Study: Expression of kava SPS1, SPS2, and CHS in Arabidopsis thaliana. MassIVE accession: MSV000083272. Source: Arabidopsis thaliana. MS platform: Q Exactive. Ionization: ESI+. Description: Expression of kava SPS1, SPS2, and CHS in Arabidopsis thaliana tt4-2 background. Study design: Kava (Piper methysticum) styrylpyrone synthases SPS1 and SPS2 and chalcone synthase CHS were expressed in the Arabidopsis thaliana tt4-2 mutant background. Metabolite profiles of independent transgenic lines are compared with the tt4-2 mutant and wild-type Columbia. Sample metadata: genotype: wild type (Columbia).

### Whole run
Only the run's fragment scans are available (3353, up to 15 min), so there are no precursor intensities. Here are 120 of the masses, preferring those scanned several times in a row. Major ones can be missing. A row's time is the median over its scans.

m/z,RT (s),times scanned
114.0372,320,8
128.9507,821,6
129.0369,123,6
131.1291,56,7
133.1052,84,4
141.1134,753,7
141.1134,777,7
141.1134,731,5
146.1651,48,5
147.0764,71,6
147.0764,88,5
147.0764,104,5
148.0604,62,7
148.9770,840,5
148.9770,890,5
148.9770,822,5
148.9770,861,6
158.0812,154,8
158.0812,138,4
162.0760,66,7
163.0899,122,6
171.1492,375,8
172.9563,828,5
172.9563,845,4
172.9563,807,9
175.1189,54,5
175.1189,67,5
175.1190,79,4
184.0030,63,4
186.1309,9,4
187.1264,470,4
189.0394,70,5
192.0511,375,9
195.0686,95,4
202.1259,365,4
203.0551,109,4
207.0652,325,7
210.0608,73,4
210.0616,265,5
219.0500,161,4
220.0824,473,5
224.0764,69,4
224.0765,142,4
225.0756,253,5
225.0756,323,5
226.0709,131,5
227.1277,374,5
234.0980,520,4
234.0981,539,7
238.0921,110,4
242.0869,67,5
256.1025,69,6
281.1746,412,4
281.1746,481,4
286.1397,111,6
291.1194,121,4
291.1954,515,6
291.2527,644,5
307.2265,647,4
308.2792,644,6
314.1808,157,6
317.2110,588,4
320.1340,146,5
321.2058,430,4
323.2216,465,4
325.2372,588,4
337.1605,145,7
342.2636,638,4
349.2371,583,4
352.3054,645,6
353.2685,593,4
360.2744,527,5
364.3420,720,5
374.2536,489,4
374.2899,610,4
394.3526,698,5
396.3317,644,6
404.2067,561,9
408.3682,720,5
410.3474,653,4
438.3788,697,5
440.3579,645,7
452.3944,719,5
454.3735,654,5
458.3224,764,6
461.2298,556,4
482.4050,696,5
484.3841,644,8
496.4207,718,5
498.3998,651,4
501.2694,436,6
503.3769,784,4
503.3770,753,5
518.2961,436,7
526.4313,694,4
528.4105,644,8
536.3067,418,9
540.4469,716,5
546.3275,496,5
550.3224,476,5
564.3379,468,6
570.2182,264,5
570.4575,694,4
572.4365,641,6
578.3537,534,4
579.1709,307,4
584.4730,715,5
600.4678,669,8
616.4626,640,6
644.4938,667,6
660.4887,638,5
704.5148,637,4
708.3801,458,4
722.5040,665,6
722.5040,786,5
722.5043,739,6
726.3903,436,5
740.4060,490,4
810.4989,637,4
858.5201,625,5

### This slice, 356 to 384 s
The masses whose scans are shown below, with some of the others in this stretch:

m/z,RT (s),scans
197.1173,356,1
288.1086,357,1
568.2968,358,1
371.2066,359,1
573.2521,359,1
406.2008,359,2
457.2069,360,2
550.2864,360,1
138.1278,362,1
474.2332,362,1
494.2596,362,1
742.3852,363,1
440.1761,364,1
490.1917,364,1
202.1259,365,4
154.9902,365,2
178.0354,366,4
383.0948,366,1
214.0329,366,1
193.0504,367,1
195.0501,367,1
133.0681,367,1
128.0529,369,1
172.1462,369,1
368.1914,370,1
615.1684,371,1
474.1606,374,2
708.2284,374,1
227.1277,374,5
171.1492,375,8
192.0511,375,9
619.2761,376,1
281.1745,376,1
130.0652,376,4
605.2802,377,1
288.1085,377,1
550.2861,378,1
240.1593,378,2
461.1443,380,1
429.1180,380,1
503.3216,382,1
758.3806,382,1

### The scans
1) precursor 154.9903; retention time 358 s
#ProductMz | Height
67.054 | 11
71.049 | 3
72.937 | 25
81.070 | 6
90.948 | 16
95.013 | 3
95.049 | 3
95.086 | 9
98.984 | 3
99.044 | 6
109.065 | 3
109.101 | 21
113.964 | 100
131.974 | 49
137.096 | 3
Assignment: Probably not a sample metabolite as such: iron adduct ion, FeC4H7N2O+.

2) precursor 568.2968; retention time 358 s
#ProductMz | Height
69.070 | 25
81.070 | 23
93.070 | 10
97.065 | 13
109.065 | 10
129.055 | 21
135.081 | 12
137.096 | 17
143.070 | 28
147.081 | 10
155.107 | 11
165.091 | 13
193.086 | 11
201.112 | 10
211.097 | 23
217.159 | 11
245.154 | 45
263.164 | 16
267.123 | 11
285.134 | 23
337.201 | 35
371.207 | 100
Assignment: Ion C25H46NO13+, likely [M+NH4]+ of C25H42O13; structure open.
Peak formulas, by exact mass: 69.070 C5H9+; 81.070 C6H9+; 93.070 C7H9+; 97.065 C6H9O+; 109.065 C7H9O+; 129.055 C6H9O3+; 135.081 C9H11O+; 137.096 C9H13O+; 143.070 C7H11O3+; 147.081 C10H11O+; 155.107 C9H15O2+; 165.091 C10H13O2+; 193.086 C11H13O3+; 201.112 C10H17O4+; 211.097 C11H15O4+; 217.159 C15H21O+; 245.154 C16H21O2+; 263.164 C16H23O3+; 267.123 C14H19O5+; 285.134 C14H21O6+; 371.207 C19H31O7+ loss of C6H15NO6

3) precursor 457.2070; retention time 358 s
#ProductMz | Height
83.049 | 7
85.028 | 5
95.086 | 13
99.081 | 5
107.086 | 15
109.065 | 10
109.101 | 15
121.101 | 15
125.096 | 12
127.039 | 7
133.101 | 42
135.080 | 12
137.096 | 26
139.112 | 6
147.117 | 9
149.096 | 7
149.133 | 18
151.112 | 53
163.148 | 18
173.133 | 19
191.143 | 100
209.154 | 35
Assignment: Ion formula C22H33O10+; adduct and structure open. Class: Fatty Acyls.
Peak formulas, by exact mass: 83.049 C5H7O+; 85.028 C4H5O2+; 95.086 C7H11+; 99.081 C6H11O+; 107.086 C8H11+; 109.065 C7H9O+; 109.101 C8H13+; 121.101 C9H13+; 125.096 C8H13O+; 127.039 C6H7O3+; 133.101 C10H13+; 135.080 C9H11O+; 137.096 C9H13O+; 139.112 C9H15O+; 147.117 C11H15+; 149.096 C10H13O+; 149.133 C11H17+; 151.112 C10H15O+; 163.148 C12H19+; 173.133 C13H17+; 191.143 C13H19O+; 209.154 C13H21O2+

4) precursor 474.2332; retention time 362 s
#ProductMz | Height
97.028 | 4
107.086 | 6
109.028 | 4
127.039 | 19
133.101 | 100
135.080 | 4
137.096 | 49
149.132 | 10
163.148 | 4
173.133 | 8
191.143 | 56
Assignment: Ion C22H36NO10+, likely [M+NH4]+ of C22H32O10; structure open. Class: Fatty Acyls.
Peak formulas, by exact mass: 97.028 C5H5O2+; 107.086 C8H11+; 109.028 C6H5O2+; 127.039 C6H7O3+; 133.101 C10H13+; 135.080 C9H11O+; 137.096 C9H13O+; 149.132 C11H17+; 173.133 C13H17+; 191.143 C13H19O+
Structure candidates for C22H32O10 [M+NH4]+, most likely first: CC1=CC(=O)CC(C)(C)C1C=CC(C)OC1OC(COC(=O)CC(=O)O)C(O)C(O)C1O (in silico): 0.18; something else: 0.82

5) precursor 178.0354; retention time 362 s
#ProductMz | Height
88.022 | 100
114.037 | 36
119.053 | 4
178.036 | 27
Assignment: [M+H]+ of C6H11NOS2, probably sulforaphane, C[S+]([O-])CCCCN=C=S. Class: Sulfoxides.
Peak formulas, by exact mass: 88.022 C3H6NS+ loss of C3H6OS; 114.037 C5H8NS+ from *CCCCN=C=S; 119.053 C5H11OS+ from *CCCC[S+](C)[O-]; 178.036 C6H12NOS2+ precursor
Structure candidates for C6H11NOS2 [M+H]+, most likely first: sulforaphane, C[S+]([O-])CCCCN=C=S: 0.88; 1-isothiocyanato-3-methylsulfinylbutane, CC(CCN=C=S)S(C)=O: 0.04; something else: 0.08

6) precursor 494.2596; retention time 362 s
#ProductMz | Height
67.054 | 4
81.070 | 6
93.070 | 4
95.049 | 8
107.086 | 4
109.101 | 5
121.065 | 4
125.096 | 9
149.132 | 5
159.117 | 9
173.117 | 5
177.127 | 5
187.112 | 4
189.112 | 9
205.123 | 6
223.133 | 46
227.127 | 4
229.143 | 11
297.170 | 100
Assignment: Best ion formula, uncertain: C22H40NO11+.
Peak formulas, by exact mass: 67.054 C5H7+; 81.070 C6H9+; 93.070 C7H9+; 95.049 C6H7O+; 107.086 C8H11+; 109.101 C8H13+; 121.065 C8H9O+; 125.096 C8H13O+; 149.132 C11H17+; 159.117 C12H15+; 173.117 C9H17O3+; 177.127 C12H17O+; 189.112 C9H17O4+; 205.123 C13H17O2+; 223.133 C13H19O3+; 227.127 C12H19O4+; 229.143 C12H21O4+; 297.170 C16H25O5+ loss of C6H15NO6

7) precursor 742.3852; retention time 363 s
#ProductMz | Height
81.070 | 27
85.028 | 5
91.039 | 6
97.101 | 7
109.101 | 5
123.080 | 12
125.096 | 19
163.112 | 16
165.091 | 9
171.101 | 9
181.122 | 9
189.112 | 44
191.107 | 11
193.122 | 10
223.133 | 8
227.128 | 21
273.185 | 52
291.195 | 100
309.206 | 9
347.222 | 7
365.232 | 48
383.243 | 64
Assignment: Ion C33H60NO17+, likely [M+NH4]+ of C33H56O17; structure open.
Peak formulas, by exact mass: 81.070 C6H9+; 85.028 C4H5O2+; 91.039 C3H7O3+; 97.101 C7H13+; 109.101 C8H13+; 123.080 C8H11O+; 125.096 C8H13O+; 163.112 C11H15O+; 165.091 C10H13O2+; 171.101 C9H15O3+; 181.122 C11H17O2+; 189.112 C9H17O4+; 191.107 C12H15O2+; 193.122 C12H17O2+; 223.133 C13H19O3+; 227.128 C12H19O4+; 273.185 C18H25O2+; 291.195 C18H27O3+; 309.206 C18H29O4+; 347.222 C21H31O4+; 365.232 C21H33O5+; 383.243 C21H35O6+

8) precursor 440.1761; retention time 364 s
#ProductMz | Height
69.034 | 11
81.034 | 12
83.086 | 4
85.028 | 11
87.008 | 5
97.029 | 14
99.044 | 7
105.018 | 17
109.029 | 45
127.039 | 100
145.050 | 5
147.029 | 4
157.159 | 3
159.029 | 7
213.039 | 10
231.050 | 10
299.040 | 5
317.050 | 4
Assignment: Ion C17H30NO12+, likely [M+NH4]+ of C17H26O12; structure open.
Peak formulas, by exact mass: 69.034 C4H5O+; 81.034 C5H5O+; 83.086 C6H11+; 85.028 C4H5O2+; 87.008 C3H3O3+; 97.029 C5H5O2+; 99.044 C5H7O2+; 105.018 C3H5O4+; 109.029 C6H5O2+; 127.039 C6H7O3+; 145.050 C6H9O4+; 147.029 C5H7O5+; 159.029 C6H7O5+; 213.039 C9H9O6+; 231.050 C9H11O7+

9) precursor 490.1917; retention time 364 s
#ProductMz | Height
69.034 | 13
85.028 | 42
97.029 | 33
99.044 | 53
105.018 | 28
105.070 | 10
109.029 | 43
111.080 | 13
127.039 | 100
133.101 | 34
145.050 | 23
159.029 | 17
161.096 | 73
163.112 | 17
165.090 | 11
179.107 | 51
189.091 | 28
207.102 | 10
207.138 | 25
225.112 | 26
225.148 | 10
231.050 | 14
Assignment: Ion C21H32NO12+, likely [M+NH4]+ of C21H28O12; structure open.
Peak formulas, by exact mass: 69.034 C4H5O+; 85.028 C4H5O2+; 97.029 C5H5O2+; 99.044 C5H7O2+; 105.018 C3H5O4+; 105.070 C8H9+; 109.029 C6H5O2+; 111.080 C7H11O+; 127.039 C6H7O3+; 133.101 C10H13+; 145.050 C6H9O4+; 159.029 C6H7O5+; 161.096 C11H13O+; 163.112 C11H15O+; 165.090 C10H13O2+; 179.107 C11H15O2+; 189.091 C12H13O2+; 207.102 C12H15O3+; 207.138 C13H19O2+; 225.112 C12H17O4+; 231.050 C9H11O7+

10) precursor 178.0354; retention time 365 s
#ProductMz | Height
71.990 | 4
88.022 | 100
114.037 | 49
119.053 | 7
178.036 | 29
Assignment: [M+H]+ of C6H11NOS2, probably sulforaphane, C[S+]([O-])CCCCN=C=S. Class: Sulfoxides.
Peak formulas, by exact mass: 88.022 C3H6NS+ loss of C3H6OS; 114.037 C5H8NS+ from *CCCCN=C=S; 119.053 C5H11OS+ from *CCCC[S+](C)[O-]; 178.036 C6H12NOS2+ precursor
Structure candidates for C6H11NOS2 [M+H]+, most likely first: sulforaphane, C[S+]([O-])CCCCN=C=S: 0.88; 1-isothiocyanato-3-methylsulfinylbutane, CC(CCN=C=S)S(C)=O: 0.04; something else: 0.08

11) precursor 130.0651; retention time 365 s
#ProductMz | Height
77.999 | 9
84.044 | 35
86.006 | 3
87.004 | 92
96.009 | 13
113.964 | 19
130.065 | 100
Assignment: Best ion formula, uncertain: C9H8N+. Some main peaks are unassigned, so the spectrum may be mixed.

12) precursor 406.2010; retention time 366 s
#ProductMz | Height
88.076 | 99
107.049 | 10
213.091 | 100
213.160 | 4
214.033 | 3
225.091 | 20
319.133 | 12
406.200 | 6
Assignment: Ion C25H28NO4+, likely [M+H]+ of C25H27NO4; structure open.
Peak formulas, by exact mass: 88.076 C4H10NO+; 107.049 C7H7O+; 213.091 C14H13O2+ loss of C11H15NO2; 225.091 C15H13O2+ loss of C10H15NO2; 319.133 C21H19O3+ loss of C4H9NO; 406.200 C25H28NO4+ precursor

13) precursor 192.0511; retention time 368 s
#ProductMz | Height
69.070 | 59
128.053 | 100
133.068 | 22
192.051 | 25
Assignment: [M+H]+ of C7H13NOS2, probably 1-isothiocyanato-5-(methylsulfinyl)pentane, C[S+]([O-])CCCCCN=C=S. Class: Sulfoxides.
Peak formulas, by exact mass: 69.070 C5H9+ loss of C2H5NOS2; 128.053 C6H10NS+ from *CCCCCN=C=S; 133.068 C6H13OS+ from *CCCCC[S+](C)[O-]; 192.051 C7H14NOS2+ precursor
Structure candidates for C7H13NOS2 [M+H]+, most likely first: 1-isothiocyanato-5-(methylsulfinyl)pentane, C[S+]([O-])CCCCCN=C=S: 0.78; something else: 0.22

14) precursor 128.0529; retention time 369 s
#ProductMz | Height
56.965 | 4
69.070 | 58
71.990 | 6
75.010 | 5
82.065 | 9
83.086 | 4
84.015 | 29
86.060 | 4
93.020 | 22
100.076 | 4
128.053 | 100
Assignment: Ion formula C6H10NS+; adduct and structure open. Class: Isothiocyanates. Possibly formed in the source.
Peak formulas, by exact mass: 69.070 C5H9+ loss of CHNS; 71.990 C2H2NS+ loss of C4H8; 82.065 C5H8N+ loss of CH2S; 128.053 C6H10NS+ precursor

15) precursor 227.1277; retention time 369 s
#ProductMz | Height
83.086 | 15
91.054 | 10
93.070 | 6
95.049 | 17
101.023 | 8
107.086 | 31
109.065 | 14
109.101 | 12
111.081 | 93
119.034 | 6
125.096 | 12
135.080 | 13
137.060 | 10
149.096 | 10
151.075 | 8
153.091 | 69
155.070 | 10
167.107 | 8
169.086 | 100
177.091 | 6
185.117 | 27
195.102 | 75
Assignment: Ion C12H19O4+, likely [M+H]+ of C12H18O4; structure open. Class: Keto acids and derivatives.
Peak formulas, by exact mass: 83.086 C6H11+ loss of C6H8O4; 91.054 C7H7+ loss of C5H12O4; 93.070 C7H9+ loss of C5H10O4; 95.049 C6H7O+ loss of C6H12O3; 101.023 C4H5O3+ loss of C8H14O; 107.086 C8H11+ loss of C4H8O4; 109.065 C7H9O+ loss of C5H10O3; 109.101 C8H13+ loss of C4H6O4; 111.081 C7H11O+ loss of C5H8O3; 119.034 C4H7O4+ loss of C8H12; 125.096 C8H13O+ loss of C4H6O3; 135.080 C9H11O+ loss of C3H8O3; 137.060 C8H9O2+ loss of C4H10O2; 149.096 C10H13O+ loss of C2H6O3; 151.075 C9H11O2+ loss of C3H8O2; 153.091 C9H13O2+ loss of C3H6O2; 155.070 C8H11O3+ loss of C4H8O; 167.107 C10H15O2+ loss of C2H4O2; 169.086 C9H13O3+ loss of C3H6O; 177.091 C11H13O2+; 185.117 C10H17O3+ loss of C2H2O; 195.102 C11H15O3+ loss of CH4O

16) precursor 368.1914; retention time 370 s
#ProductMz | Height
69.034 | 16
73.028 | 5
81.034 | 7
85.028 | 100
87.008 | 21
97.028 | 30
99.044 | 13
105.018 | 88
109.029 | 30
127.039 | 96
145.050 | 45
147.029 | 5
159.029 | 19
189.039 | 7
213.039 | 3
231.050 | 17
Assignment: Ion C15H30NO9+, likely [M+NH4]+ of C15H26O9; structure open. Class: Fatty Acyls.
Peak formulas, by exact mass: 69.034 C4H5O+; 73.028 C3H5O2+; 81.034 C5H5O+; 85.028 C4H5O2+; 87.008 C3H3O3+; 97.028 C5H5O2+; 99.044 C5H7O2+; 105.018 C3H5O4+; 109.029 C6H5O2+; 127.039 C6H7O3+; 145.050 C6H9O4+; 147.029 C5H7O5+; 159.029 C6H7O5+; 189.039 C7H9O6+
Structure candidates for C15H26O9 [M+NH4]+, most likely first: CCCCCCOC1OC(COC(=O)CC(=O)O)C(O)C(O)C1O (in silico): 0.18; something else: 0.82

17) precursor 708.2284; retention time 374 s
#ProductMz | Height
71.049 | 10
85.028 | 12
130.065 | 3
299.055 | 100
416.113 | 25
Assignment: Best ion formula, uncertain: C36H38NO14+.
Peak formulas, by exact mass: 71.049 C4H7O+; 85.028 C4H5O2+; 299.055 C16H11O6+; 416.113 C24H18NO6+

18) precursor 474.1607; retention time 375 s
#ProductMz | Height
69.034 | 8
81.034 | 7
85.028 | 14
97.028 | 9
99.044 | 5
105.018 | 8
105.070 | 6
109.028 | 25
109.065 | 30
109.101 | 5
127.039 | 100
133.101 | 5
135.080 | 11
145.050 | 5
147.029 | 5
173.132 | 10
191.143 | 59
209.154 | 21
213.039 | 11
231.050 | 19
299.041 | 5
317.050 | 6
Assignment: Ion C20H28NO12+, likely [M+NH4]+ of C20H24O12; structure open.
Peak formulas, by exact mass: 69.034 C4H5O+; 81.034 C5H5O+; 85.028 C4H5O2+; 97.028 C5H5O2+; 99.044 C5H7O2+; 105.018 C3H5O4+; 105.070 C8H9+; 109.028 C6H5O2+; 109.065 C7H9O+; 109.101 C8H13+; 127.039 C6H7O3+; 133.101 C10H13+; 135.080 C9H11O+; 145.050 C6H9O4+; 147.029 C5H7O5+; 173.132 C13H17+; 191.143 C13H19O+; 209.154 C13H21O2+; 213.039 C9H9O6+; 231.050 C9H11O7+; 299.041 C12H11O9+ loss of C8H17NO3; 317.050 C12H13O10+ loss of C8H15NO2

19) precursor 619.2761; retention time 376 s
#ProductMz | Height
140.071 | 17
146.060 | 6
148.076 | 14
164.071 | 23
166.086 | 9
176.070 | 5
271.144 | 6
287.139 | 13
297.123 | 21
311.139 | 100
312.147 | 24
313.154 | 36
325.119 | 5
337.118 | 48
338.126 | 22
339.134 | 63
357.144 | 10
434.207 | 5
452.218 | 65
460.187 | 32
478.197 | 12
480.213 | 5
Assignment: Ion C33H39N4O8+, likely [M+H]+ of C33H38N4O8; structure open. Class: Tetrapyrroles and derivatives.
Peak formulas, by exact mass: 140.071 C7H10NO2+; 146.060 C9H8NO+; 148.076 C9H10NO+; 164.071 C9H10NO2+; 166.086 C9H12NO2+; 176.070 C10H10NO2+; 271.144 C16H19N2O2+; 287.139 C16H19N2O3+; 297.123 C17H17N2O3+; 311.139 C18H19N2O3+; 312.147 C18H20N2O3+•; 313.154 C18H21N2O3+; 325.119 C18H17N2O4+; 337.118 C19H17N2O4+; 338.126 C19H18N2O4+•; 339.134 C19H19N2O4+; 357.144 C19H21N2O5+; 434.207 C25H28N3O4+ loss of C8H11NO4; 452.218 C25H30N3O5+ loss of C8H9NO3; 460.187 C26H26N3O5+ loss of C7H13NO3; 478.197 C26H28N3O6+ loss of C7H11NO2; 480.213 C26H30N3O6+ loss of C7H9NO2
Structure candidates for C33H38N4O8 [M+H]+, most likely first: C=CC1=C(C)C(Cc2[nH]c(C3c4[nH]c(CC5NC(=O)C(C)=C5CCO)c(C)c4C(=O)C3C(=O)O)c(CCC(=O)O)c2C)NC1=O (in silico): 0.17; something else: 0.83

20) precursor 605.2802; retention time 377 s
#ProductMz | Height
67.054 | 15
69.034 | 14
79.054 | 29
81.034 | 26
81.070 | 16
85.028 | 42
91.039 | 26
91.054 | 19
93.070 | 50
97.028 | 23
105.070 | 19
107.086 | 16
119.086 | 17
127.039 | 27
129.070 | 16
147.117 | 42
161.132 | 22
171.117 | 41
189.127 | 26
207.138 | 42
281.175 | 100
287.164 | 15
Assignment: Ion C28H45O14+, likely [M+H]+ of C28H44O14; structure open.
Peak formulas, by exact mass: 67.054 C5H7+; 69.034 C4H5O+; 79.054 C6H7+; 81.034 C5H5O+; 81.070 C6H9+; 85.028 C4H5O2+; 91.039 C3H7O3+; 91.054 C7H7+; 93.070 C7H9+; 97.028 C5H5O2+; 105.070 C8H9+; 107.086 C8H11+; 119.086 C9H11+; 127.039 C6H7O3+; 129.070 C10H9+; 147.117 C11H15+; 161.132 C12H17+; 171.117 C13H15+; 189.127 C13H17O+; 207.138 C13H19O2+; 281.175 C16H25O4+; 287.164 C18H23O3+

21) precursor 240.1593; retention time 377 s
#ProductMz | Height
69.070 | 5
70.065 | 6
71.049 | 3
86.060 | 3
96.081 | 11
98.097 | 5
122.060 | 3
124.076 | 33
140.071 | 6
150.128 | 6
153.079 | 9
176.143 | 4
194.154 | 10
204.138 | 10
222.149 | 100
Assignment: Ion C13H22NO3+, likely [M+H]+ of C13H21NO3; structure open.
Peak formulas, by exact mass: 69.070 C5H9+ loss of C8H13NO3; 70.065 C4H8N+ loss of C9H14O3; 96.081 C6H10N+ loss of C7H12O3; 98.097 C6H12N+ loss of C7H10O3; 124.076 C7H10NO+ loss of C6H12O2; 140.071 C7H10NO2+ loss of C6H12O; 150.128 C10H16N+ loss of C3H6O3; 194.154 C12H20NO+ loss of CH2O2; 204.138 C13H18NO+ loss of 2 H2O; 222.149 C13H20NO2+ loss of H2O

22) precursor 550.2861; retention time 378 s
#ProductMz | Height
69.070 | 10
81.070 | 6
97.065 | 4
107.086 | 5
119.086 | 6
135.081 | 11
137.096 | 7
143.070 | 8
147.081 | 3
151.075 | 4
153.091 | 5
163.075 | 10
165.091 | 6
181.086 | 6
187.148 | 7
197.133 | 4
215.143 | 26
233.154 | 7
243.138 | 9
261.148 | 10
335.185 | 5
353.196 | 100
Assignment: Ion C25H44NO12+, likely [M+NH4]+ of C25H40O12; structure open.
Peak formulas, by exact mass: 69.070 C5H9+; 81.070 C6H9+; 107.086 C8H11+; 119.086 C9H11+; 135.081 C9H11O+; 137.096 C9H13O+; 143.070 C7H11O3+; 153.091 C9H13O2+; 163.075 C10H11O2+; 165.091 C10H13O2+; 181.086 C10H13O3+; 187.148 C14H19+; 215.143 C15H19O+; 233.154 C15H21O2+; 243.138 C16H19O2+; 261.148 C16H21O3+; 353.196 C19H29O6+ loss of C6H15NO6

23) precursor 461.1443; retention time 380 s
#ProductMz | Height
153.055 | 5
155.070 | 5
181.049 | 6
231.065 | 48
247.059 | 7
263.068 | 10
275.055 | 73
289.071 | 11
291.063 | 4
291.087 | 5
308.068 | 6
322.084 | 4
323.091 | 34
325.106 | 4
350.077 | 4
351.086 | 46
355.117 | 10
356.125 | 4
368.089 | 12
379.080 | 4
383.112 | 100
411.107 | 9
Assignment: Ion C23H25O10+, likely [M+H]+ of C23H24O10; structure open. Class: Aryltetralin lignans.
Peak formulas, by exact mass: 153.055 C8H9O3+; 155.070 C8H11O3+; 181.049 C9H9O4+; 231.065 C13H11O4+; 275.055 C14H11O6+ loss of C9H14O4; 289.071 C15H13O6+ loss of C8H12O4; 291.087 C15H15O6+ loss of C8H10O4; 323.091 C19H15O5+ loss of C4H10O5; 351.086 C20H15O6+; 355.117 C20H19O6+ loss of C3H6O4; 368.089 C20H16O7+•; 383.112 C21H19O7+ loss of C2H6O3; 411.107 C22H19O8+
Structure candidates for C23H24O10 [M+H]+, most likely first: COC(=O)C1C(C(=O)O)=Cc2cc(OC)c(O)c(OC)c2C1c1cc(OC)c(O)c(OC)c1 (in silico): 0.11; something else: 0.89

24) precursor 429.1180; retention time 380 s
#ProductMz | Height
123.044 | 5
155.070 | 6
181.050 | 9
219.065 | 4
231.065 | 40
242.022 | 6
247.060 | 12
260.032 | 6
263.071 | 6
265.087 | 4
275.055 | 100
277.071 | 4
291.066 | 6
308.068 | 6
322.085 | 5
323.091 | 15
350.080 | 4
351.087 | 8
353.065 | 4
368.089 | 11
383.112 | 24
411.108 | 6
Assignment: Ion formula C22H21O9+; adduct and structure open.
Peak formulas, by exact mass: 123.044 C7H7O2+; 155.070 C8H11O3+; 181.050 C9H9O4+; 231.065 C13H11O4+ loss of C9H10O5; 247.060 C13H11O5+ loss of C9H10O4; 263.071 C17H11O3+ loss of C5H10O6; 265.087 C17H13O3+ loss of C5H8O6; 275.055 C14H11O6+ loss of C8H10O3; 277.071 C14H13O6+ loss of C8H8O3; 291.066 C18H11O4+ loss of C4H10O5; 323.091 C19H15O5+ loss of C3H6O4; 351.087 C20H15O6+ loss of C2H6O3; 353.065 C19H13O7+ loss of C3H8O2; 368.089 C20H16O7+•; 383.112 C21H19O7+ loss of CH2O2; 411.108 C22H19O8+ loss of H2O

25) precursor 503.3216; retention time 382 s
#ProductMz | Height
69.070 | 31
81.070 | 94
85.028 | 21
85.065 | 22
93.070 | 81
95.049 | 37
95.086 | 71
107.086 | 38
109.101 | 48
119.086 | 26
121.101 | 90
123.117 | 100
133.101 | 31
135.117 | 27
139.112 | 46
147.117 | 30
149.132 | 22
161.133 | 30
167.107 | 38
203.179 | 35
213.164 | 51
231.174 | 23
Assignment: Ion formula C26H47O9+; adduct and structure open.
Peak formulas, by exact mass: 69.070 C5H9+; 81.070 C6H9+; 85.028 C4H5O2+; 85.065 C5H9O+; 93.070 C7H9+; 95.049 C6H7O+; 95.086 C7H11+; 107.086 C8H11+; 109.101 C8H13+; 119.086 C9H11+; 121.101 C9H13+; 123.117 C9H15+; 133.101 C10H13+; 135.117 C10H15+; 139.112 C9H15O+; 147.117 C11H15+; 149.132 C11H17+; 161.133 C12H17+; 167.107 C10H15O2+; 203.179 C15H23+; 213.164 C16H21+; 231.174 C16H23O+

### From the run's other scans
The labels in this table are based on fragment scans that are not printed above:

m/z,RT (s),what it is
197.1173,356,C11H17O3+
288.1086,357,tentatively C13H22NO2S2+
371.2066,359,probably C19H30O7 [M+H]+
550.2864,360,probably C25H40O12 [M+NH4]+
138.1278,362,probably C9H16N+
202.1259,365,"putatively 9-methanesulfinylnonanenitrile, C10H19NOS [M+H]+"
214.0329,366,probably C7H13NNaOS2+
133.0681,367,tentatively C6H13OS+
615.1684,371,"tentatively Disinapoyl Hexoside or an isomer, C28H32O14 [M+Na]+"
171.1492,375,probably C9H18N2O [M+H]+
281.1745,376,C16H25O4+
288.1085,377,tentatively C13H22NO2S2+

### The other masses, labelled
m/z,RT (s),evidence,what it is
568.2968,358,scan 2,probably C25H42O13 [M+NH4]+
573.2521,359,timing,probably [M+Na]+ of the molecule that gives 568.2968 (C25H42O13)
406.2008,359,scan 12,probably C25H27NO4 [M+H]+
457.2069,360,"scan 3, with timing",probably [M+H]+ of the molecule that gives 474.2332 (C22H32O10)
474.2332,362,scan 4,probably C22H32O10 [M+NH4]+
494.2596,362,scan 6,tentatively C22H40NO11+
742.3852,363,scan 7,probably C33H56O17 [M+NH4]+
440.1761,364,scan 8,probably C17H26O12 [M+NH4]+
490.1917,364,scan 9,probably C21H28O12 [M+NH4]+
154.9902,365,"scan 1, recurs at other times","probably an iron adduct ion (perhaps background, or a peak's tail)"
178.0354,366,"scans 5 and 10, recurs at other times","likely sulforaphane, C6H11NOS2 [M+H]+ (perhaps background, or a peak's tail)"
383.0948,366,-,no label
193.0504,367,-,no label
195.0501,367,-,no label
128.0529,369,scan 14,C6H10NS+
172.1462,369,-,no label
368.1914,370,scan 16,probably C15H26O9 [M+NH4]+
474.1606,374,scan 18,probably C20H24O12 [M+NH4]+
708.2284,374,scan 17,tentatively C36H38NO14+
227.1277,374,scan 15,probably C12H18O4 [M+H]+
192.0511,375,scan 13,"likely 1-isothiocyanato-5-(methylsulfinyl)pentane, C7H13NOS2 [M+H]+"
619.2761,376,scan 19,probably C33H38N4O8 [M+H]+
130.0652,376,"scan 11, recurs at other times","tentatively C9H8N+ (the spectrum may be mixed) (perhaps background, or a peak's tail)"
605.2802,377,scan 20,probably C28H44O14 [M+H]+
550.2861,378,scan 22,probably C25H40O12 [M+NH4]+
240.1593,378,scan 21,probably C13H21NO3 [M+H]+
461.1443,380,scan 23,probably C23H24O10 [M+H]+
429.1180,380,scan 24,C22H21O9+
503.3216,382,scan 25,C26H47O9+
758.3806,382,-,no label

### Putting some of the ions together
- At 358 s, 2 masses probably come from one molecule, C25H42O13: 568.2968 [M+NH4]+ and 573.2521 [M+Na]+.
- At 362 s, 2 masses probably come from one molecule, C22H32O10: 474.2332 [M+NH4]+ and 457.2069 [M+H]+.